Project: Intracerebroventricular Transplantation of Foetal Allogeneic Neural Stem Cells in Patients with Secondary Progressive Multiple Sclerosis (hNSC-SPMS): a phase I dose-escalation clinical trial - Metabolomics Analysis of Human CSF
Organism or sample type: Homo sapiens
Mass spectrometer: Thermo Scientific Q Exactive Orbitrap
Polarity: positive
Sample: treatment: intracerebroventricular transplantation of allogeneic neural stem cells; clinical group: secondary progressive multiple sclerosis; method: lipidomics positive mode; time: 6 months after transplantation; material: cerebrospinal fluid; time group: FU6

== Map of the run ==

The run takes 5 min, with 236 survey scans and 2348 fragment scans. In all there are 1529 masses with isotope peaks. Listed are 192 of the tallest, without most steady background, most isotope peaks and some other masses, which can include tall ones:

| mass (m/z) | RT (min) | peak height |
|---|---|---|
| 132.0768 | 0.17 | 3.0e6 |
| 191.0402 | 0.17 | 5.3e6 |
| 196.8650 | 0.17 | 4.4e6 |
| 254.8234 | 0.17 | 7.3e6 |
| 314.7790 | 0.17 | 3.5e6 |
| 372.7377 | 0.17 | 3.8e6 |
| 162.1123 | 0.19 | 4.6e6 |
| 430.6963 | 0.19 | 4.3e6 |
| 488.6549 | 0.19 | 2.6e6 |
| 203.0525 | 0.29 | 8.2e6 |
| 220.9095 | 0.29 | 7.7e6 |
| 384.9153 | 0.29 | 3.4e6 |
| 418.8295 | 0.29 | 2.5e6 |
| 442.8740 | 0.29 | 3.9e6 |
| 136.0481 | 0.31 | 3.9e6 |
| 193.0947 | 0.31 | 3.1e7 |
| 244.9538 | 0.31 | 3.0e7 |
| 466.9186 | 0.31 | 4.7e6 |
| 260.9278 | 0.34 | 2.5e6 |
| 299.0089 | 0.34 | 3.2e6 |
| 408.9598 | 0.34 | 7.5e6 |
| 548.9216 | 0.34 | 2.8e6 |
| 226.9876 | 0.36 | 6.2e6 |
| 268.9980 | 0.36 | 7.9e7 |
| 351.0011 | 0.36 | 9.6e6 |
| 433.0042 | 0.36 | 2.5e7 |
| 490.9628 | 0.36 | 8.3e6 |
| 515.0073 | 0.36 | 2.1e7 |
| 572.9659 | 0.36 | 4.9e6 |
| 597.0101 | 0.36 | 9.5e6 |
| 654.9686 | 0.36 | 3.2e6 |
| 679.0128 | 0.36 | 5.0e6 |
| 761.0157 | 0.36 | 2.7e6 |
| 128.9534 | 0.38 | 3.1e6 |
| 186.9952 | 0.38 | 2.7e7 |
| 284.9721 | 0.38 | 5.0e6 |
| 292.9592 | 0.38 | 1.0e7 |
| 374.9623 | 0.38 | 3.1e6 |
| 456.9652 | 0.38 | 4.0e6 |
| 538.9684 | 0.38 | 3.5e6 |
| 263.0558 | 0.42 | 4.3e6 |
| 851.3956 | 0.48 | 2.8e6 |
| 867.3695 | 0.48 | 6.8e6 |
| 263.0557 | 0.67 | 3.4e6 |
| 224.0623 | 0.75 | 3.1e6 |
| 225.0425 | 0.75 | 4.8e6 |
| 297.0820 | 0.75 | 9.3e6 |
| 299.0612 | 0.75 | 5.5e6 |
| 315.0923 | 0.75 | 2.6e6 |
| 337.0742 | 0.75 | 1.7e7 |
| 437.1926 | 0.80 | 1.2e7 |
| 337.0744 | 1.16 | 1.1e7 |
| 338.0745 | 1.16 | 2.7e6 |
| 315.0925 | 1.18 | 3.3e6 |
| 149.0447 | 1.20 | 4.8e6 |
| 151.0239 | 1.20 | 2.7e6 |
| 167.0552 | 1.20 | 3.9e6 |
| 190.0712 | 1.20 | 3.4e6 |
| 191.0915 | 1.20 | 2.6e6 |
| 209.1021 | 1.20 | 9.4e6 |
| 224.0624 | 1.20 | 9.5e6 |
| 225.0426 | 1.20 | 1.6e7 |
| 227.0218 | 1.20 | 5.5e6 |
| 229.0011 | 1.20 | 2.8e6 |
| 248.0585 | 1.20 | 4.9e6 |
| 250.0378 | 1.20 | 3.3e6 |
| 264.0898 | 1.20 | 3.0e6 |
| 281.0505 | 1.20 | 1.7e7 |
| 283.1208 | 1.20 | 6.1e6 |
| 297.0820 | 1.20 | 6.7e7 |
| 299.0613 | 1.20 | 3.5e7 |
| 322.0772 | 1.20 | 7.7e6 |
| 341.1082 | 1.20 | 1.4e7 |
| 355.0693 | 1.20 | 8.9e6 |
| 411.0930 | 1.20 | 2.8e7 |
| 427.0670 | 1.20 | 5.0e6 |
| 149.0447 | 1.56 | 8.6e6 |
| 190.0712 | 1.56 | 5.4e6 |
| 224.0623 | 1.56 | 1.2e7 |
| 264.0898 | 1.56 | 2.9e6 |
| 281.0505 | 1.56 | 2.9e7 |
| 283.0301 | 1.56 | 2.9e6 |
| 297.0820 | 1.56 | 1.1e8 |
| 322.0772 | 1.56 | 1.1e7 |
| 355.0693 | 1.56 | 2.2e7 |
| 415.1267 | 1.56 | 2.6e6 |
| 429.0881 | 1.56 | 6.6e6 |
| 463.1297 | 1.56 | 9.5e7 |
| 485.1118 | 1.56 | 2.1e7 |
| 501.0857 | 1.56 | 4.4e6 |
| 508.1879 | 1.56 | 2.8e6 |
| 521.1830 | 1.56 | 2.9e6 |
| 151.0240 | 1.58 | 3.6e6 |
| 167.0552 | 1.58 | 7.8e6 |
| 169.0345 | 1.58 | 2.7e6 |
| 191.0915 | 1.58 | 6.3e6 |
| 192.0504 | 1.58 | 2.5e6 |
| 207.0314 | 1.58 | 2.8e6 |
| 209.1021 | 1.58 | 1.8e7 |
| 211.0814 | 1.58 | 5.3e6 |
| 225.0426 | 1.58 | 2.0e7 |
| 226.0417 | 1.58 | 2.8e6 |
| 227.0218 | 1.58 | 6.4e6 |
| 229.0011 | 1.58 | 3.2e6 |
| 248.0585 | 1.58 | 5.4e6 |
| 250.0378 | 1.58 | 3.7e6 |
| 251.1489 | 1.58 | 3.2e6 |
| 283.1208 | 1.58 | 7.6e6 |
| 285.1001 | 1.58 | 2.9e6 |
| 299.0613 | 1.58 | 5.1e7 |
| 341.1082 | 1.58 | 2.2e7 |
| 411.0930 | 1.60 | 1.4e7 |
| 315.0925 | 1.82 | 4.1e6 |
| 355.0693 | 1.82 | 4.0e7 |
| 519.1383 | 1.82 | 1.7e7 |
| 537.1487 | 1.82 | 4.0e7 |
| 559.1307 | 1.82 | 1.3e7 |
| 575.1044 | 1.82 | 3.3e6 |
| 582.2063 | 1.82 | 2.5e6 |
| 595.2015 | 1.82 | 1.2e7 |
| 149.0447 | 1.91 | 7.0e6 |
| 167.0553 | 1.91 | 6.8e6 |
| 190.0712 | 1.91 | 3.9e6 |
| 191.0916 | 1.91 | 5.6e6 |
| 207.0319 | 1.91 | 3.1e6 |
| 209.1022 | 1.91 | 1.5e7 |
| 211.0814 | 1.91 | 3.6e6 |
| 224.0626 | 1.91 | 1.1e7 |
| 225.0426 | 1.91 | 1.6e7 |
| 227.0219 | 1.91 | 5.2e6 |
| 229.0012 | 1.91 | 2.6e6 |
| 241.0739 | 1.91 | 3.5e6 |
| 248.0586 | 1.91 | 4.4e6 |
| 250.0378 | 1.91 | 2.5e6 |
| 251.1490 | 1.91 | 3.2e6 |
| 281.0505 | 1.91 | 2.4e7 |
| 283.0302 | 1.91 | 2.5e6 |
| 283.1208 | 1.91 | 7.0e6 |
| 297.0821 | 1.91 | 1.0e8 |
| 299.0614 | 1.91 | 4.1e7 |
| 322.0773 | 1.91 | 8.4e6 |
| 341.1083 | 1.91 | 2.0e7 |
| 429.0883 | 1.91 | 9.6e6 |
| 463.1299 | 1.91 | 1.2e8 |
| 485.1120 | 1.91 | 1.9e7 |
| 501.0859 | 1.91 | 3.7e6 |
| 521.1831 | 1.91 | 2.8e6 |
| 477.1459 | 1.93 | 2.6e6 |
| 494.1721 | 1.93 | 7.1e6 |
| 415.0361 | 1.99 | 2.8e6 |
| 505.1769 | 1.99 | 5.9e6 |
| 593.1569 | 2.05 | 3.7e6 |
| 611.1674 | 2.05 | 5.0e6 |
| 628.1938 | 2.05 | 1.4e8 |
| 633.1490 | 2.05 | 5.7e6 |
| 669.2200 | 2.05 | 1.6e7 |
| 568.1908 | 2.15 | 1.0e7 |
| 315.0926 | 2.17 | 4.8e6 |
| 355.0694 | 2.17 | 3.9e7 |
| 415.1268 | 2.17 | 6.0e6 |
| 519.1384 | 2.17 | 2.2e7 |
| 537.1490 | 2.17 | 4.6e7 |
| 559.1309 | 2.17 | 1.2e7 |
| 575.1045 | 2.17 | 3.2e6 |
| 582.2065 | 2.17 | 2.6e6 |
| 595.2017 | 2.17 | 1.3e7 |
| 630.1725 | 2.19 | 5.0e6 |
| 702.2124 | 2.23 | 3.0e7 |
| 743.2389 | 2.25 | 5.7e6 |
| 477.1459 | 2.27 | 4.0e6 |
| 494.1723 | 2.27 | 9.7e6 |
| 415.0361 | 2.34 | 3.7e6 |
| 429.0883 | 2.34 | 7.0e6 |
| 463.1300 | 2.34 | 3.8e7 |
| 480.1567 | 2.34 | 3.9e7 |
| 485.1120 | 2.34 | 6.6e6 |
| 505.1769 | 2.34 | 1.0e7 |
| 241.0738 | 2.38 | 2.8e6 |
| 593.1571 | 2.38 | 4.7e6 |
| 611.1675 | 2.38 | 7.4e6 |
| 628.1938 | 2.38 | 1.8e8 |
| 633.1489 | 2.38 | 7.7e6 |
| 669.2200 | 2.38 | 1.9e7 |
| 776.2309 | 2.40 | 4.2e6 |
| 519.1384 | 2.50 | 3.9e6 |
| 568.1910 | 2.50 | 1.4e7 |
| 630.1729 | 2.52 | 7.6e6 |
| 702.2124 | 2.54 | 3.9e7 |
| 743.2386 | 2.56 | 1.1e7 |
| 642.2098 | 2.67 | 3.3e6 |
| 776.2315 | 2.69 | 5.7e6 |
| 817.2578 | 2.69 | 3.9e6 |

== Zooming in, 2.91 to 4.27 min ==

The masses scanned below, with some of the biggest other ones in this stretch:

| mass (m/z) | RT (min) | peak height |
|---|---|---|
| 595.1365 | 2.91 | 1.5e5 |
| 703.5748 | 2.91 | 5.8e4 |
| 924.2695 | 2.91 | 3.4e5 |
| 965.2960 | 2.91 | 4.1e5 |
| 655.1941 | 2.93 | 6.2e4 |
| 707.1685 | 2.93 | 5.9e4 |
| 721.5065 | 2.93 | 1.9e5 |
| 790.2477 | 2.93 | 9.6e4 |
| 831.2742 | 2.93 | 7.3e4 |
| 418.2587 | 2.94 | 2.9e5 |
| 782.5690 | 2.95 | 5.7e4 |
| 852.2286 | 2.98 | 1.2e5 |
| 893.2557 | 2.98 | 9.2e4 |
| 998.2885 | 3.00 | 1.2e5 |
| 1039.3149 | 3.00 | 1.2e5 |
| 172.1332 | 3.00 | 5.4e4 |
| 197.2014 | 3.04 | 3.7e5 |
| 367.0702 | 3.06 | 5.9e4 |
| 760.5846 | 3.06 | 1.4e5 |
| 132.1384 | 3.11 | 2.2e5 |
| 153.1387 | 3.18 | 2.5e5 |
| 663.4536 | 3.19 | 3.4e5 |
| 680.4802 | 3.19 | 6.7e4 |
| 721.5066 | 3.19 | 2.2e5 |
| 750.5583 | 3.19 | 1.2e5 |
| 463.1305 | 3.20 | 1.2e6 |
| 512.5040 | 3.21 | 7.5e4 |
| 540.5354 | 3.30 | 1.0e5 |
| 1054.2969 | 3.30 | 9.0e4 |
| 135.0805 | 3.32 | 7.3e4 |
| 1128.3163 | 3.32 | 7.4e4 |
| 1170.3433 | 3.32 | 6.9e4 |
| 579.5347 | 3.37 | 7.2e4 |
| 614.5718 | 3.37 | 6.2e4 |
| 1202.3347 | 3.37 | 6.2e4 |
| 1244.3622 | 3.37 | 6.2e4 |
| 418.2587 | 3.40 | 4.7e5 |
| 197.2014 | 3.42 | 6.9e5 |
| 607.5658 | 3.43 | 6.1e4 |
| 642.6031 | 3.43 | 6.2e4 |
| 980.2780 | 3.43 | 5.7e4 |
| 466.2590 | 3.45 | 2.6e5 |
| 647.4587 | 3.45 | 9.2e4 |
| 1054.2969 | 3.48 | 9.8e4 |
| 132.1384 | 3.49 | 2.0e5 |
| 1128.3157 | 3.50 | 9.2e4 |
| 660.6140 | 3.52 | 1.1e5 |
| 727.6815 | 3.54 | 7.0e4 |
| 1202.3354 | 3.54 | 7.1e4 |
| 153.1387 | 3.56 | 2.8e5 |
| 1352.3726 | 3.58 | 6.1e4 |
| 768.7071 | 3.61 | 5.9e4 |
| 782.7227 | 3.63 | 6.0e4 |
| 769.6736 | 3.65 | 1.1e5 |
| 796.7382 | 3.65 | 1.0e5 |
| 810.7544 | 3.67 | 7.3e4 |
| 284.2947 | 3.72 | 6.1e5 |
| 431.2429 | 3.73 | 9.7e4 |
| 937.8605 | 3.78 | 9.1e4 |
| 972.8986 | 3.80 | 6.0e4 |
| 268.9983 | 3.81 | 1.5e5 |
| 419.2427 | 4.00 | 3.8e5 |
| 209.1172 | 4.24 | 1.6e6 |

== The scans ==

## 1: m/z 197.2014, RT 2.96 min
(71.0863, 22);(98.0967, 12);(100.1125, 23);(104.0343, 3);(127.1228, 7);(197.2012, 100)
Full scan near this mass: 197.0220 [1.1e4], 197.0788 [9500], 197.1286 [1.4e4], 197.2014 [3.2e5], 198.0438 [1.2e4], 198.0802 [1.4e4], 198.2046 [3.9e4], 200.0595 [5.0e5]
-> The ion is C12H25N2+. Confidence 0.99.
Peak formulas, by exact mass: 71.0863 C5H11+; 98.0967 C6H12N+ loss of C6H13N; 100.1125 C6H14N+ loss of C6H11N; 127.1228 C7H15N2+ loss of C5H10; 197.2012 precursor

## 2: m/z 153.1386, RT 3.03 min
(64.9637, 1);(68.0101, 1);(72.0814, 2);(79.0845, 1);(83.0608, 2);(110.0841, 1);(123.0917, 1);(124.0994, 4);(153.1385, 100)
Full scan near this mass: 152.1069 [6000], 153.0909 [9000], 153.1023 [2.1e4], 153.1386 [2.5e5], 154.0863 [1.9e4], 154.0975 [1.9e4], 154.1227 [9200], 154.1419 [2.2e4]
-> The ion is C9H17N2+. Confidence 1.00. Class: Azoles.
Peak formulas, by exact mass: 72.0814 C4H10N+ loss of C5H7N; 83.0608 C4H7N2+ loss of C5H10; 123.0917 C7H11N2+ loss of C2H6; 153.1385 precursor

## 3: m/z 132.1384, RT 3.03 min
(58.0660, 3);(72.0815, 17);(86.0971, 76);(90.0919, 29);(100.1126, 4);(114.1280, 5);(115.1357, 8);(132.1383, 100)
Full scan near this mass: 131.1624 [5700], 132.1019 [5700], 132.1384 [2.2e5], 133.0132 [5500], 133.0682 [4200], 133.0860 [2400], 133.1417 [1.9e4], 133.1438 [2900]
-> The ion is C7H18NO+. Confidence 1.00. Class: Organonitrogen compounds.
Peak formulas, by exact mass: 58.0660 C3H8N+ loss of C4H10O; 72.0815 C4H10N+ loss of C3H8O; 86.0971 C5H12N+ loss of C2H6O; 90.0919 C4H12NO+ loss of C3H6; 100.1126 C6H14N+ loss of CH4O; 114.1280 C7H16N+ loss of H2O; 132.1383 precursor

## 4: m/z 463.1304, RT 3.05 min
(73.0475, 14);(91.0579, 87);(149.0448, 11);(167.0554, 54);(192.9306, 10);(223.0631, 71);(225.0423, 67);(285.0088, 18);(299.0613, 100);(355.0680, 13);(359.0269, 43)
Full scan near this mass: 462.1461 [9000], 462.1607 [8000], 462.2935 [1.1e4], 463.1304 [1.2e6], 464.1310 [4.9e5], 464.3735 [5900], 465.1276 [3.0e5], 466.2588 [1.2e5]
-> Reads as siloxane background ion. Confidence 0.90.

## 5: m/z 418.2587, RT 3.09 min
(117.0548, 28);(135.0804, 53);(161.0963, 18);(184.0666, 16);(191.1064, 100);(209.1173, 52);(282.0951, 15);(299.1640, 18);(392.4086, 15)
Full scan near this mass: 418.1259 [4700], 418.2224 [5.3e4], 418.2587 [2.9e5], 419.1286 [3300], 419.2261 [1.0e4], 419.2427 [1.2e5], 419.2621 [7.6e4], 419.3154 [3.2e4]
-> C24H36NO5+; most likely C24H32O5 as [M+NH4]+. No structure assigned. Confidence 0.96. Class: Benzene and substituted derivatives.
Peak formulas, by exact mass: 117.0548 C5H9O3+; 135.0804 C9H11O+; 161.0963 C11H13O+; 191.1064 C12H15O2+; 209.1173 C12H17O3+; 299.1640 C19H23O3+
Candidates for C24H32O5 [M+NH4]+, with the chance of each: CCCOCC(O)COc1ccc(C(C)(C)c2ccc(OCC3CO3)cc2)cc1 (0.27); CC(C)OCC(O)COc1ccc(C(C)(C)c2ccc(OCC3CO3)cc2)cc1 (in silico) (0.16); not listed (0.57)

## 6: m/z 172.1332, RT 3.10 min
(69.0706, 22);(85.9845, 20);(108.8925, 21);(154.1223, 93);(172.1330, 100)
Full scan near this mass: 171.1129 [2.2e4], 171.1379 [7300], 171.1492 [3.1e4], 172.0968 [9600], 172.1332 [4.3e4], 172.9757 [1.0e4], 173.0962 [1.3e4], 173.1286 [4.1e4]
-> The ion is C9H18NO2+. Confidence 0.98.
Peak formulas, by exact mass: 69.0706 C5H9+; 154.1223 C9H16NO+ loss of H2O; 172.1330 precursor
Candidates for C9H17NO2 [M+H]+, with the chance of each: 1-[(2R)-2-hydroxypropyl]-3,5-dimethylpyrrolidin-2-one, CC(O)CN1C(=O)C(C)CC1C (0.08); 2-tert-butylpyrrolidine-1-carboxylic acid, CC(C)(C)C1CCCN1C(=O)O (0.03); not listed (0.89)

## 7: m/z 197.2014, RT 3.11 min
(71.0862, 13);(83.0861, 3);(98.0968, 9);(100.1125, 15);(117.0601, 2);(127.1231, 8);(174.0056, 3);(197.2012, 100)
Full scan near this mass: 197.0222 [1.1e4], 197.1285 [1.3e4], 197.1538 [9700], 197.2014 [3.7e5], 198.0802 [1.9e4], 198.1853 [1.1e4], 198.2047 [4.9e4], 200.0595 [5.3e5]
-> The ion is C12H25N2+. Confidence 0.99.
Peak formulas, by exact mass: 71.0862 C5H11+; 83.0861 C6H11+; 98.0968 C6H12N+ loss of C6H13N; 100.1125 C6H14N+ loss of C6H11N; 127.1231 C7H15N2+ loss of C5H10; 197.2012 precursor

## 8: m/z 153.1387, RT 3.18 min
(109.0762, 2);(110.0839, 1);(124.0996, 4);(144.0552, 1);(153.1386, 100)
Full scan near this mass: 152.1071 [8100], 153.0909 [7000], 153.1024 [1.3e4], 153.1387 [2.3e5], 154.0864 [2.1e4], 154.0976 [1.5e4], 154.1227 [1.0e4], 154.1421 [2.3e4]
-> The ion is C9H17N2+. Confidence 0.98.
Peak formulas, by exact mass: 109.0762 C6H9N2+ loss of C3H8; 153.1386 precursor

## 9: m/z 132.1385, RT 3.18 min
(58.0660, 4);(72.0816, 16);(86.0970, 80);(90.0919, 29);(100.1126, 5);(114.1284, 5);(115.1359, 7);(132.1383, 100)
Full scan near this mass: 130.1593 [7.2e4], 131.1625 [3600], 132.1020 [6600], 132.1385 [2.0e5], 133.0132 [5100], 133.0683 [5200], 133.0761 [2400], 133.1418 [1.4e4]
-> The ion is C7H18NO+. Confidence 1.00. Class: Organonitrogen compounds.
Peak formulas, by exact mass: 58.0660 C3H8N+ loss of C4H10O; 72.0816 C4H10N+ loss of C3H8O; 86.0970 C5H12N+ loss of C2H6O; 90.0919 C4H12NO+ loss of C3H6; 100.1126 C6H14N+ loss of CH4O; 114.1284 C7H16N+ loss of H2O; 132.1383 precursor

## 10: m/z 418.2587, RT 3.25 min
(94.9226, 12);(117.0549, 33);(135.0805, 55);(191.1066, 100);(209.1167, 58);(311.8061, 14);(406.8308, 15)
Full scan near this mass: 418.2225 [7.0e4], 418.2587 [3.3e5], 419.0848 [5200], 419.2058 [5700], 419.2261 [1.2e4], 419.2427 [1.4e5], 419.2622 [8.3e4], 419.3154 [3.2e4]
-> C24H36NO5+; most likely C24H32O5 as [M+NH4]+. No structure assigned. Confidence 0.97. Class: Benzene and substituted derivatives.
Peak formulas, by exact mass: 117.0549 C5H9O3+; 135.0805 C9H11O+; 191.1066 C12H15O2+; 209.1167 C12H17O3+
Candidates for C24H32O5 [M+NH4]+, with the chance of each: CCCOCC(O)COc1ccc(C(C)(C)c2ccc(OCC3CO3)cc2)cc1 (0.27); CC(C)OCC(O)COc1ccc(C(C)(C)c2ccc(OCC3CO3)cc2)cc1 (in silico) (0.16); not listed (0.57)

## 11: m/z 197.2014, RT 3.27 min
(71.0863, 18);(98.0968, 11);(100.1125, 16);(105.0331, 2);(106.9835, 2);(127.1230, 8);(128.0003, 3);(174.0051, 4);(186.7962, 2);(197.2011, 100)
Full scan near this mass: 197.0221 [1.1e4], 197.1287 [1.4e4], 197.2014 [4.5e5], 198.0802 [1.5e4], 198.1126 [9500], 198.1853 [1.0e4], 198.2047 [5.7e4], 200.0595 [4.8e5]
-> The ion is C12H25N2+. Confidence 0.99.
Peak formulas, by exact mass: 71.0863 C5H11+; 98.0968 C6H12N+ loss of C6H13N; 100.1125 C6H14N+ loss of C6H11N; 127.1230 C7H15N2+ loss of C5H10; 197.2011 precursor

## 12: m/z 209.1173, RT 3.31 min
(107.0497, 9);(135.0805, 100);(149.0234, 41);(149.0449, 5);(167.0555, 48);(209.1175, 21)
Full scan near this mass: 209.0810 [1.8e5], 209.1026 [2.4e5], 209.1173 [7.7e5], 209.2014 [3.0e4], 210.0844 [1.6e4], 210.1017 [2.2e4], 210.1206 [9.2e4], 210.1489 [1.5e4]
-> The ion is C12H17O3+. Possibly formed in the source. Confidence 0.99.
Peak formulas, by exact mass: 107.0497 C7H7O+; 135.0805 C9H11O+ loss of C3H6O2; 209.1175 precursor

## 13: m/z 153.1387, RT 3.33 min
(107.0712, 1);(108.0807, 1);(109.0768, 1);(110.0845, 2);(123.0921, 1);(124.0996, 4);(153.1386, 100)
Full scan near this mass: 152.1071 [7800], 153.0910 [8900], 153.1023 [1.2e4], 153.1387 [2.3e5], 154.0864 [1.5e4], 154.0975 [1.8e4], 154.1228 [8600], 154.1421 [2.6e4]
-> The ion is C9H17N2+. Confidence 1.00.
Peak formulas, by exact mass: 108.0807 C7H10N+ loss of C2H7N; 109.0768 C6H9N2+ loss of C3H8; 123.0921 C7H11N2+ loss of C2H6; 153.1386 precursor

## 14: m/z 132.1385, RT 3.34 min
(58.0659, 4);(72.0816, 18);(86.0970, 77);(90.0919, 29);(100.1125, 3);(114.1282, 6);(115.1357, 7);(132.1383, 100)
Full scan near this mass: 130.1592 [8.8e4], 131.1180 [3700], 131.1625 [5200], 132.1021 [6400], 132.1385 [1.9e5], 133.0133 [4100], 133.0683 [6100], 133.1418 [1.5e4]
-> The ion is C7H18NO+. Confidence 1.00. Class: Organonitrogen compounds.
Peak formulas, by exact mass: 58.0659 C3H8N+ loss of C4H10O; 72.0816 C4H10N+ loss of C3H8O; 86.0970 C5H12N+ loss of C2H6O; 90.0919 C4H12NO+ loss of C3H6; 100.1125 C6H14N+ loss of CH4O; 114.1282 C7H16N+ loss of H2O; 132.1383 precursor

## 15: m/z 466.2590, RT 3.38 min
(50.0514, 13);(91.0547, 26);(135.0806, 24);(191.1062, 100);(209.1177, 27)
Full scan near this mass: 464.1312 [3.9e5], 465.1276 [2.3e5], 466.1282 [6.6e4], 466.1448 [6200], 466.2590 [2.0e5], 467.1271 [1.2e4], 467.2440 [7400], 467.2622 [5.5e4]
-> C28H36NO5+; most likely C28H32O5 as [M+NH4]+. No structure assigned. Confidence 0.93. Class: Benzene and substituted derivatives.
Peak formulas, by exact mass: 91.0547 C7H7+; 135.0806 C9H11O+; 191.1062 C12H15O2+; 209.1177 C12H17O3+
Candidates for C28H32O5 [M+NH4]+, with the chance of each: CC(C)(c1ccc(OCC(O)COCc2ccccc2)cc1)c1ccc(OCC2CO2)cc1 (in silico) (0.19); not listed (0.81)

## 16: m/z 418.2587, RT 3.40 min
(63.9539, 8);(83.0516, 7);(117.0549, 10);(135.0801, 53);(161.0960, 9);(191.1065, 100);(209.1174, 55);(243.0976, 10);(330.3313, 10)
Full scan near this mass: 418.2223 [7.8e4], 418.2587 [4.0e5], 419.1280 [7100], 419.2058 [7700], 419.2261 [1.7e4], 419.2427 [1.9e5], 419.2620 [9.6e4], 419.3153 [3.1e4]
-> C24H36NO5+; most likely C24H32O5 as [M+NH4]+. No structure assigned. Confidence 0.98. Class: Benzene and substituted derivatives.
Peak formulas, by exact mass: 117.0549 C5H9O3+; 135.0801 C9H11O+; 161.0960 C11H13O+; 191.1065 C12H15O2+; 209.1174 C12H17O3+
Candidates for C24H32O5 [M+NH4]+, with the chance of each: CCCOCC(O)COc1ccc(C(C)(C)c2ccc(OCC3CO3)cc2)cc1 (0.27); CC(C)OCC(O)COc1ccc(C(C)(C)c2ccc(OCC3CO3)cc2)cc1 (in silico) (0.16); not listed (0.57)

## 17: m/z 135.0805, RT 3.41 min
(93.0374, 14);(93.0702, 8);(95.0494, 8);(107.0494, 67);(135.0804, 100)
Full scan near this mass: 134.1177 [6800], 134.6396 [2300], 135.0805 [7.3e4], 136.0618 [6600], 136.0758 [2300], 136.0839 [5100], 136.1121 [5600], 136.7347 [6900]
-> The ion is C9H11O+. Confidence 1.00.
Peak formulas, by exact mass: 93.0702 C7H9+ loss of C2H2O; 95.0494 C6H7O+ loss of C3H4; 107.0494 C7H7O+ loss of C2H4; 135.0804 precursor
Candidates for C9H10O [M+H]+, with the chance of each: Chavicol, C=CCc1ccc(O)cc1 (0.24); 2-allylphenol, C=CCc1ccccc1O (0.03); not listed (0.73)

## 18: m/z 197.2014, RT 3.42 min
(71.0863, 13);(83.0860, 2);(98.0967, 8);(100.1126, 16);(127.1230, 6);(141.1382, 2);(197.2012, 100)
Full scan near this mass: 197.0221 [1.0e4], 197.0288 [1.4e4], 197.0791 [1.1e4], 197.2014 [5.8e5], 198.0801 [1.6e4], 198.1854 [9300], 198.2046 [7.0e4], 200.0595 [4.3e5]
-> The ion is C12H25N2+. Confidence 0.99.
Peak formulas, by exact mass: 71.0863 C5H11+; 83.0860 C6H11+; 98.0967 C6H12N+ loss of C6H13N; 100.1126 C6H14N+ loss of C6H11N; 127.1230 C7H15N2+ loss of C5H10; 141.1382 C8H17N2+ loss of C4H8; 197.2012 precursor

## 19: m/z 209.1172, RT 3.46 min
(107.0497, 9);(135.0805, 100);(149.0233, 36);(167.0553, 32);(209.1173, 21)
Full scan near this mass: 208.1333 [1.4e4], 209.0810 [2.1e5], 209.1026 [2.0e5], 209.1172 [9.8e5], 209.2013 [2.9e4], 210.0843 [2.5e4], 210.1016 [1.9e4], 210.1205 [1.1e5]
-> The ion is C12H17O3+. Possibly formed in the source. Confidence 0.99.
Peak formulas, by exact mass: 107.0497 C7H7O+; 135.0805 C9H11O+ loss of C3H6O2; 209.1173 precursor

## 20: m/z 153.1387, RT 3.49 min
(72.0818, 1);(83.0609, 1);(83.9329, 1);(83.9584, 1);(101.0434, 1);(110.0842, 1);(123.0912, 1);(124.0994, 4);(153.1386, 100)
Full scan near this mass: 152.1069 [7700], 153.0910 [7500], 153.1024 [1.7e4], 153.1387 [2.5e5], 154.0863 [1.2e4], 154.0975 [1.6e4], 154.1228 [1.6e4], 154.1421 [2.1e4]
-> The ion is C9H17N2+. Confidence 1.00.
Peak formulas, by exact mass: 72.0818 C4H10N+ loss of C5H7N; 83.0609 C4H7N2+ loss of C5H10; 123.0912 C7H11N2+ loss of C2H6; 153.1386 precursor

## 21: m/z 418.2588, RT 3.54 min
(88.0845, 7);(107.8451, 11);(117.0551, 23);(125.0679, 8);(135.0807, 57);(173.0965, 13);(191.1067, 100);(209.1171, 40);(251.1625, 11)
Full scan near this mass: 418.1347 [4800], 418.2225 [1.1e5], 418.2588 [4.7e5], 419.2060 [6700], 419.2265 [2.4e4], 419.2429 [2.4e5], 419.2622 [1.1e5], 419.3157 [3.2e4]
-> C24H36NO5+; most likely C24H32O5 as [M+NH4]+. No structure assigned. Confidence 0.99. Class: Benzene and substituted derivatives.
Peak formulas, by exact mass: 117.0551 C5H9O3+; 135.0807 C9H11O+; 173.0965 C12H13O+; 191.1067 C12H15O2+; 209.1171 C12H17O3+
Candidates for C24H32O5 [M+NH4]+, with the chance of each: CCCOCC(O)COc1ccc(C(C)(C)c2ccc(OCC3CO3)cc2)cc1 (0.27); CC(C)OCC(O)COc1ccc(C(C)(C)c2ccc(OCC3CO3)cc2)cc1 (in silico) (0.16); not listed (0.57)

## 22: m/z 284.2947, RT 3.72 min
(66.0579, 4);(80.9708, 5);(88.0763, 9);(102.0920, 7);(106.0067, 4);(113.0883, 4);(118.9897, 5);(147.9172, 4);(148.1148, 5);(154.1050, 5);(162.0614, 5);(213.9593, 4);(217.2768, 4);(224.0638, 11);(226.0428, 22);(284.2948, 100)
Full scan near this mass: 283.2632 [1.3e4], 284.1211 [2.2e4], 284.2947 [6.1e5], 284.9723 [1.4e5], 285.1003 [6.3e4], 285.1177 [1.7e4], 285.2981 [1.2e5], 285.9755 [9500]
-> Tentative composition C18H38NO+.

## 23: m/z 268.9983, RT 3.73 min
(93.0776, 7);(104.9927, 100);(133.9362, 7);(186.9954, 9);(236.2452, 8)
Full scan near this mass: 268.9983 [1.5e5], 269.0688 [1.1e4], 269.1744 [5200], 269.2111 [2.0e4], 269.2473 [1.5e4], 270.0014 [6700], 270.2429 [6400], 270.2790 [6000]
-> Probably not a sample metabolite as such: salt cluster ion, C6H9O6Na4+. A better scan would help confirm this. Confidence 0.95.

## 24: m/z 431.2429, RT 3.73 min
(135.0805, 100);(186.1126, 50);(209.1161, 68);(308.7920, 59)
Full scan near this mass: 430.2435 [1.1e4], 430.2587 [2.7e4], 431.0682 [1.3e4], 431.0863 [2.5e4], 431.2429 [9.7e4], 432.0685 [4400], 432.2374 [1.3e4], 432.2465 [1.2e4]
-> Tentative composition C25H35O6+. A better scan would help confirm this.

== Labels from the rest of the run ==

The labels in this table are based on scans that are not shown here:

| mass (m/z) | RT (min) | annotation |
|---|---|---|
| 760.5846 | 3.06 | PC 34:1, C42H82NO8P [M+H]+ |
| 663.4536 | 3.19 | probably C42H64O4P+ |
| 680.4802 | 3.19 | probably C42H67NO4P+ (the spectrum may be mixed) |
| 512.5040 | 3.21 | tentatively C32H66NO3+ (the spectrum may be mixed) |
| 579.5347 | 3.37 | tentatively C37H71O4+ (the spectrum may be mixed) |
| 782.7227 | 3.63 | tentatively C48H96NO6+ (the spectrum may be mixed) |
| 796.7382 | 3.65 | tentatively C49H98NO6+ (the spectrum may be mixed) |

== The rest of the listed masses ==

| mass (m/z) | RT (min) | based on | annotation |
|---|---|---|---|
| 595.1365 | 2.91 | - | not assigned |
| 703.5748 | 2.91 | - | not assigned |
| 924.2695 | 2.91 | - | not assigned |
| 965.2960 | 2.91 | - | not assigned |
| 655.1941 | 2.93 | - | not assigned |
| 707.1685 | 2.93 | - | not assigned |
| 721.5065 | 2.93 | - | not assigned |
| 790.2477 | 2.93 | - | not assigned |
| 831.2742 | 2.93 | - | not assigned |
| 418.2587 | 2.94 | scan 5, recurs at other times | probably C24H32O5 [M+NH4]+ (perhaps background, or a peak's tail) |
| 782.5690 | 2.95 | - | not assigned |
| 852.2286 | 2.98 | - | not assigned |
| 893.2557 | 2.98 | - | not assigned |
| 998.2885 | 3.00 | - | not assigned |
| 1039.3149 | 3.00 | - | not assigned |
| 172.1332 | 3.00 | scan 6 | C9H18NO2+ |
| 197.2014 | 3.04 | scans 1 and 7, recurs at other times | C12H25N2+ (perhaps background, or a peak's tail) |
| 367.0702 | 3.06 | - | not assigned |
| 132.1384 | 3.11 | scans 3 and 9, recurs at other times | C7H18NO+ (perhaps background, or a peak's tail) |
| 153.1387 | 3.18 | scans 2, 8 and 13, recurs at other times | C9H17N2+ (perhaps background, or a peak's tail) |
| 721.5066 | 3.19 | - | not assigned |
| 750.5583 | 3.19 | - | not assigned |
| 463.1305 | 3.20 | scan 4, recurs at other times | probably a siloxane background ion (perhaps background, or a peak's tail) |
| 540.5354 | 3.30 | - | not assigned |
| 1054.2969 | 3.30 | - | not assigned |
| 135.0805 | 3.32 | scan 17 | C9H11O+ |
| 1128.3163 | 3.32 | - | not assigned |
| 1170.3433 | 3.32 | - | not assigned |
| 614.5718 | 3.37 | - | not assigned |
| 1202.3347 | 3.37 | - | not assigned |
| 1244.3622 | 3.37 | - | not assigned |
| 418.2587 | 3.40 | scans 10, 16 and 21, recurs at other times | probably C24H32O5 [M+NH4]+ (perhaps background, or a peak's tail) |
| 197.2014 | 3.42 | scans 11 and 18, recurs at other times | C12H25N2+ (perhaps background, or a peak's tail) |
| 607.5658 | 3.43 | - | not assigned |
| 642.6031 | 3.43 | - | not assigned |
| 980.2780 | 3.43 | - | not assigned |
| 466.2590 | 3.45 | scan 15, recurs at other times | probably C28H32O5 [M+NH4]+ (perhaps background, or a peak's tail) |
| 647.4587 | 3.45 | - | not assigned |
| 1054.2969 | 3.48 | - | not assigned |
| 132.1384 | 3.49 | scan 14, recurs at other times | C7H18NO+ (perhaps background, or a peak's tail) |
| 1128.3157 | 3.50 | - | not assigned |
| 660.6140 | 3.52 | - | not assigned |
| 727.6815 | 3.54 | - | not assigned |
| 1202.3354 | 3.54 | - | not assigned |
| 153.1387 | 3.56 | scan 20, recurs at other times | C9H17N2+ (perhaps background, or a peak's tail) |
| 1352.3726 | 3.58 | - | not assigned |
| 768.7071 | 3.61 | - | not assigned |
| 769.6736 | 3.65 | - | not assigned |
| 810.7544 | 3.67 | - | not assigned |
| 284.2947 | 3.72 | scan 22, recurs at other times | tentatively C18H38NO+ (perhaps background, or a peak's tail) |
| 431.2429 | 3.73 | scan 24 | tentatively C25H35O6+ |
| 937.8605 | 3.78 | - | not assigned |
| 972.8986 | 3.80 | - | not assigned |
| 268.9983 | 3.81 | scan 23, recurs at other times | probably a salt cluster ion (perhaps background, or a peak's tail) |
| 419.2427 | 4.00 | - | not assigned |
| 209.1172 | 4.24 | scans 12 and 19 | C12H17O3+ |